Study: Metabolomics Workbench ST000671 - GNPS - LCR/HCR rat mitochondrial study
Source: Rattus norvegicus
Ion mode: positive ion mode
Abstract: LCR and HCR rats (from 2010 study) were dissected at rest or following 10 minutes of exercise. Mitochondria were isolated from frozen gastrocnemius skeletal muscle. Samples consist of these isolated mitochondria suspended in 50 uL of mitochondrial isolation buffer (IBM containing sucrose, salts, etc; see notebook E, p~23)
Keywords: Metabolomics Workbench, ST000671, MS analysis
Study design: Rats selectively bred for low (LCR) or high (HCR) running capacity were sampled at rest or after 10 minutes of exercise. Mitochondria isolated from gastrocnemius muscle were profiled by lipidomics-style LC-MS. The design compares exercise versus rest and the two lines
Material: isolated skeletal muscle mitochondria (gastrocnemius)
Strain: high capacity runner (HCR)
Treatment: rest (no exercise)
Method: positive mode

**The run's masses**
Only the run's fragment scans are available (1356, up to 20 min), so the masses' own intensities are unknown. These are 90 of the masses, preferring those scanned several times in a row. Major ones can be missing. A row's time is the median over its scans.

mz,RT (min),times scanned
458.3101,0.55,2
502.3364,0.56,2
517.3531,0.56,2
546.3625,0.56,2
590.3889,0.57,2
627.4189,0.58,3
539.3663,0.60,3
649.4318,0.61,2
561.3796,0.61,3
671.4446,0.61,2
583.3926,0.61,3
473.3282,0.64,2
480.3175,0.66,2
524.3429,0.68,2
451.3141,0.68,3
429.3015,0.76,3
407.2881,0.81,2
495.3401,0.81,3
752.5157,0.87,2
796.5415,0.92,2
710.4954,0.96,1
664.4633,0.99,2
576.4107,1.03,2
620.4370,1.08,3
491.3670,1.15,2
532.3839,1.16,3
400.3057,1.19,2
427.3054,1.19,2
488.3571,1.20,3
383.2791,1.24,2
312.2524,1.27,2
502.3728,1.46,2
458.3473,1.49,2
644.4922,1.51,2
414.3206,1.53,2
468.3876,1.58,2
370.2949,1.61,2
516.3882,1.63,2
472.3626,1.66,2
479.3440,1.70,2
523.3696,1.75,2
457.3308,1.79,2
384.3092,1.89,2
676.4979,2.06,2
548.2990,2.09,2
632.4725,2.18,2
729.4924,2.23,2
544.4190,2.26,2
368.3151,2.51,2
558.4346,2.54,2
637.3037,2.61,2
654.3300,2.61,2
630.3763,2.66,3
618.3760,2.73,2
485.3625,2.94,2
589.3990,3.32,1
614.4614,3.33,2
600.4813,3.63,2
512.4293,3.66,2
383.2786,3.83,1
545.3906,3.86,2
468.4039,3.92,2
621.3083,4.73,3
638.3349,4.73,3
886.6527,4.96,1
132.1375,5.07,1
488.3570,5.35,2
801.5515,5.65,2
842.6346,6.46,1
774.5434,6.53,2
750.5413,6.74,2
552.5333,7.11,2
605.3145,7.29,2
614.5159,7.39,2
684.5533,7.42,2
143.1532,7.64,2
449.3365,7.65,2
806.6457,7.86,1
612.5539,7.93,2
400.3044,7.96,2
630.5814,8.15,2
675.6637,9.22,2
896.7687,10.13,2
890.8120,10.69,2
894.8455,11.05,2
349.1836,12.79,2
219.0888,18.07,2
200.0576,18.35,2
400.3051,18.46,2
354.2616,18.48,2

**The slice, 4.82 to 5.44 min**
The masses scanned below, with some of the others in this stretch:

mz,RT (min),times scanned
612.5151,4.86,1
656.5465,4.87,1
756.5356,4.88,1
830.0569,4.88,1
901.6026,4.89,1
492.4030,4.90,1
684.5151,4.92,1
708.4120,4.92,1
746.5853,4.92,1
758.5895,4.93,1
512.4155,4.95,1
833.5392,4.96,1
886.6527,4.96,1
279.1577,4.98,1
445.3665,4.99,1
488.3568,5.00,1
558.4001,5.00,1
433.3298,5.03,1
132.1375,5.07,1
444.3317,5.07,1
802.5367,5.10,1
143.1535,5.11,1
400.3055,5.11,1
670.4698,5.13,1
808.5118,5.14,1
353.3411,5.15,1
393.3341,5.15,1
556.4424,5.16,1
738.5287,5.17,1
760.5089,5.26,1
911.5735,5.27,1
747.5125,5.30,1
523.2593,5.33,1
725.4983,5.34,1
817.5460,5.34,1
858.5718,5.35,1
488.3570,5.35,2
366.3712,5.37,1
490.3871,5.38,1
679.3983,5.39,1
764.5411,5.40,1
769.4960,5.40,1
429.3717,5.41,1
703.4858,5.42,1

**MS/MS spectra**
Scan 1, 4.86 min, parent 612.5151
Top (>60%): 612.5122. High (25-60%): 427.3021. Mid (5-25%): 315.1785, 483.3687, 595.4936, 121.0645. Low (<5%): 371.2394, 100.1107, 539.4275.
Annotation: Candidate ion formulas, none certain: C36H70NO6+ 0.38.

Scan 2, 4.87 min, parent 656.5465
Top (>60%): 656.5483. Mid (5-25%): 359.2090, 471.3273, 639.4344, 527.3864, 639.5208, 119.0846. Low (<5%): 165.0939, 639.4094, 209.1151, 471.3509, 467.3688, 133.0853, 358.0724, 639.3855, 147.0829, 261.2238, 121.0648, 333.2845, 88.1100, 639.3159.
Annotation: Neutral losses: NH3 to 639.5208. Fragments with one fitting formula: 121.0648 C8H9O+, 119.0846 C9H11+.

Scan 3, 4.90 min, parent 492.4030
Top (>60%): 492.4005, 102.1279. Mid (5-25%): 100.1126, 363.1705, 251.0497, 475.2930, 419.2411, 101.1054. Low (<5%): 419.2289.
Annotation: Candidate ion formulas, none certain: C30H54NO4+ 0.59. Top candidate: [M+H]+ of C30H53NO4. If C30H54NO4+: peaks explained: 102.1279 C6H16N+, 100.1126 C6H14N+.

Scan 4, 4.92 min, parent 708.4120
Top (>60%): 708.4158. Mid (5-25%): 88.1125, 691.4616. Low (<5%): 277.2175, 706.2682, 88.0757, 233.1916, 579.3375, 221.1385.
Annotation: Fragments with one fitting formula: 88.1125 C5H14N+, 88.0757 C4H10NO+.

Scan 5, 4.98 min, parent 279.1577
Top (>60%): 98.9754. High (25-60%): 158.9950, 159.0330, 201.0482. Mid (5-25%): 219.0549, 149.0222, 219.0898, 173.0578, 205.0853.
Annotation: Probably not a sample metabolite as such: calcium adduct ion, CaC10H27N2O4+. Estimated probability 0.73.

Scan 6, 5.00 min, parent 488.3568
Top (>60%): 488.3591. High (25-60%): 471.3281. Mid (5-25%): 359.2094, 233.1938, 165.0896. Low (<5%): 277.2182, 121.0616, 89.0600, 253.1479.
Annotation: Best ion formula, uncertain: C26H50NO7+. The call may need more than this one scan. Estimated probability 0.65.
Structure candidates for C26H46O7 [M+NH4]+, most likely first:
CC(C)(C)CC(C)(C)c1ccc(OCCOCCOCCOCCOCCOCCO)cc1: 0.44
not listed: 0.56
Peaks:
471.3281 C26H47O7+ (loss of NH3)
488.3591 C26H50NO7+ precursor

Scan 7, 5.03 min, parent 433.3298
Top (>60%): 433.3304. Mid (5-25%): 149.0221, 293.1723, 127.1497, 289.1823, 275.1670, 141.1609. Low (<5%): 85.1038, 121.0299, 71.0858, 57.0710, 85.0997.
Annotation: Composition C27H45O4+; not identified further. This scan alone may not settle the call.

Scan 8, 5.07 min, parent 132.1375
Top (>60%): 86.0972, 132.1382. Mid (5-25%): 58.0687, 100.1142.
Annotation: Best ion formula, uncertain: C7H18NO+. The call may need more than this one scan. Estimated probability 0.56.
Peaks:
86.0972 C5H12N+ (loss of C2H6O)
132.1382 C7H18NO+ precursor

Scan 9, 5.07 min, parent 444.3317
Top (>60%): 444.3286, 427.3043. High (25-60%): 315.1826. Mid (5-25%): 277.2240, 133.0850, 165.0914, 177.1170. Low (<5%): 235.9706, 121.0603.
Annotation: Tentatively CC(C)(C)CC(C)(C)c1ccc(OCCOCCOCCOCCOCCO)cc1 or a related isomer (C24H42O6, [M+NH4]+). Estimated probability 0.52. Class: Benzene and substituted derivatives.
Structure candidates for C24H42O6 [M+NH4]+, most likely first:
CC(C)(C)CC(C)(C)c1ccc(OCCOCCOCCOCCOCCO)cc1: 0.44
not listed: 0.56
Peaks:
165.0914 C10H13O2+
427.3043 C24H43O6+ (loss of NH3)
444.3286 C24H46NO6+ precursor

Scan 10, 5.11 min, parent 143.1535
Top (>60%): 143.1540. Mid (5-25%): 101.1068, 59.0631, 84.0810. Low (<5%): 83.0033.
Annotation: C8H19N2+; most likely C8H18N2 as [M+H]+. No structure assigned. Estimated probability 0.87. Class: Organonitrogen compounds.
Structure candidates for C8H18N2 [M+H]+, most likely first:
N,N'-di(propan-2-yl)ethene-1,2-diamine, CC(C)NC=CNC(C)C: 0.06
N,N'-di(propan-2-yl)ethanimidamide, CC(=NC(C)C)NC(C)C: 0.06
not listed: 0.88
Peaks:
84.0810 C5H10N+ (loss of C3H9N)
101.1068 C5H13N2+ (loss of C3H6)
143.1540 C8H19N2+ precursor

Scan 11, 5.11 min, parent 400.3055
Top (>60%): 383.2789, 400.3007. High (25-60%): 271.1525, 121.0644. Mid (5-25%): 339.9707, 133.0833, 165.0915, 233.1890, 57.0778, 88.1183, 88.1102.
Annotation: Candidate ion formulas, none certain: C22H42NO5+ 0.89. If C22H42NO5+: assigned ions: 383.2789 C22H39O5+, 271.1525 C14H23O5+, 165.0915 C10H13O2+, 121.0644 C8H9O+. Neutral losses: NH3 to 383.2789.

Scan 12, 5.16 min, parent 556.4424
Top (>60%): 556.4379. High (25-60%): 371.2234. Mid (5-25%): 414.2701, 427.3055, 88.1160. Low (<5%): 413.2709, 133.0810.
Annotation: Best ion formula, uncertain: C28H62NO9+.

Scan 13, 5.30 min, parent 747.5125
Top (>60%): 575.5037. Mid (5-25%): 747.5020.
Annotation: C40H76O10P+; most likely C40H75O10P as [M+H]+. No structure assigned. Estimated probability 0.82.
Peaks:
575.5037 C37H67O4+

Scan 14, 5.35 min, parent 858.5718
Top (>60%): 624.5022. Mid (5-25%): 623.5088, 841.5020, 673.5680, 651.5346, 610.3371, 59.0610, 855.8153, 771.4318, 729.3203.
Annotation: Best ion formula, uncertain: C50H76N5O7+. This ion alone may not settle the call. Estimated probability 0.64.
Peaks:
59.0610 C2H7N2+
623.5088 C35H67N4O5+
624.5022 C34H66N5O5+
673.5680 C45H73N2O2+

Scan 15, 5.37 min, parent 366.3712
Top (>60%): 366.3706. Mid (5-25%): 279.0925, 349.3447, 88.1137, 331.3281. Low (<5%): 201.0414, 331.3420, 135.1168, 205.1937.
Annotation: Best ion formula, uncertain: C24H48NO+.

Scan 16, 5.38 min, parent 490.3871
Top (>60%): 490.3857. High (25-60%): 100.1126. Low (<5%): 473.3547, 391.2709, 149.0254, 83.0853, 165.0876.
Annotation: C30H52NO4+; most likely C30H51NO4 as [M+H]+. No structure assigned. Estimated probability 0.85.
Peaks:
83.0853 C6H11+
100.1126 C6H14N+
391.2709 C23H37NO4+•
490.3857 C30H52NO4+ precursor

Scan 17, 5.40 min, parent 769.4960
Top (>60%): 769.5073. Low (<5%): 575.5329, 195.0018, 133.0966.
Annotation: Best ion formula, uncertain: C40H75NaO10P+. Estimated probability 0.64.
Peaks:
195.0018 C3H9NaO6P+

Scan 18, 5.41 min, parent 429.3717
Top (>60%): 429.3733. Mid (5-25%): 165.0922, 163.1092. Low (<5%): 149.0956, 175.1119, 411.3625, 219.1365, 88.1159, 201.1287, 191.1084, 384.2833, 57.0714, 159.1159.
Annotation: Best ion formula, uncertain: C29H49O2+.

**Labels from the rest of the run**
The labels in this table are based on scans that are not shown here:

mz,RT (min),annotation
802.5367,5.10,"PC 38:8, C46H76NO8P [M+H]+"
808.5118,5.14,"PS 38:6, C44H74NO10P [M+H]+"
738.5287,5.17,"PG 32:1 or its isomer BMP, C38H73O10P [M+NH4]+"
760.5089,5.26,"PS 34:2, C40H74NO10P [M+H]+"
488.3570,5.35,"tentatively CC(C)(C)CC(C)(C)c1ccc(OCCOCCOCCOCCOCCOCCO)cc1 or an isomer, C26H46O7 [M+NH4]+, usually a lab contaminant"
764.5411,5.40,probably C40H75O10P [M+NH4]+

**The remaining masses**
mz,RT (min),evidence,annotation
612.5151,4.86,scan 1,unlabelled
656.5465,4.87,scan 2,unlabelled
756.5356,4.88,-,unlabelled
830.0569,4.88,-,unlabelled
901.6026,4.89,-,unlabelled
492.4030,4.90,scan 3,unlabelled
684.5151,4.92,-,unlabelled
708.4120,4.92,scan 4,unlabelled
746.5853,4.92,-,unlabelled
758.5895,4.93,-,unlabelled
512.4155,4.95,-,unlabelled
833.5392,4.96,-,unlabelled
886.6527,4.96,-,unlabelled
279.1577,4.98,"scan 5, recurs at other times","probably a calcium adduct ion (perhaps background, or a peak's tail)"
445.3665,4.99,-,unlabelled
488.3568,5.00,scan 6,tentatively C26H50NO7+
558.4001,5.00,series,"probably an ethoxylated polymer, in a series 44.026 Da apart in neutral mass"
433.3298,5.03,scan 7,probably C27H45O4+
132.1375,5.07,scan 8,tentatively C7H18NO+
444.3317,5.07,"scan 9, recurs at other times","tentatively CC(C)(C)CC(C)(C)c1ccc(OCCOCCOCCOCCOCCO)cc1 or an isomer, C24H42O6 [M+NH4]+, usually a lab contaminant (perhaps background, or a peak's tail)"
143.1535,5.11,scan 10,probably C8H18N2 [M+H]+
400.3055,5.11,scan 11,unlabelled
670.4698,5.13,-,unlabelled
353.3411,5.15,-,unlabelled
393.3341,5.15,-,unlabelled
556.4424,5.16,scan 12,tentatively C28H62NO9+
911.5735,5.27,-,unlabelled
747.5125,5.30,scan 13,probably C40H75O10P [M+H]+
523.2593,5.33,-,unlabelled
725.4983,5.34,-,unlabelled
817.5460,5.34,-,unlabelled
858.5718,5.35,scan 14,tentatively C50H76N5O7+
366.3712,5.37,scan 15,tentatively C24H48NO+
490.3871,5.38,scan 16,probably C30H51NO4 [M+H]+
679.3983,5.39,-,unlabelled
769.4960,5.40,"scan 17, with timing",probably [M+Na]+ of the molecule that gives 764.5411 (C40H75O10P)
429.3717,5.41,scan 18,tentatively C29H49O2+
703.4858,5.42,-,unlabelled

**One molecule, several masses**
- At 5.40 min, 2 masses probably come from one molecule, C40H75O10P: 764.5411 [M+NH4]+ and 769.4960 [M+Na]+.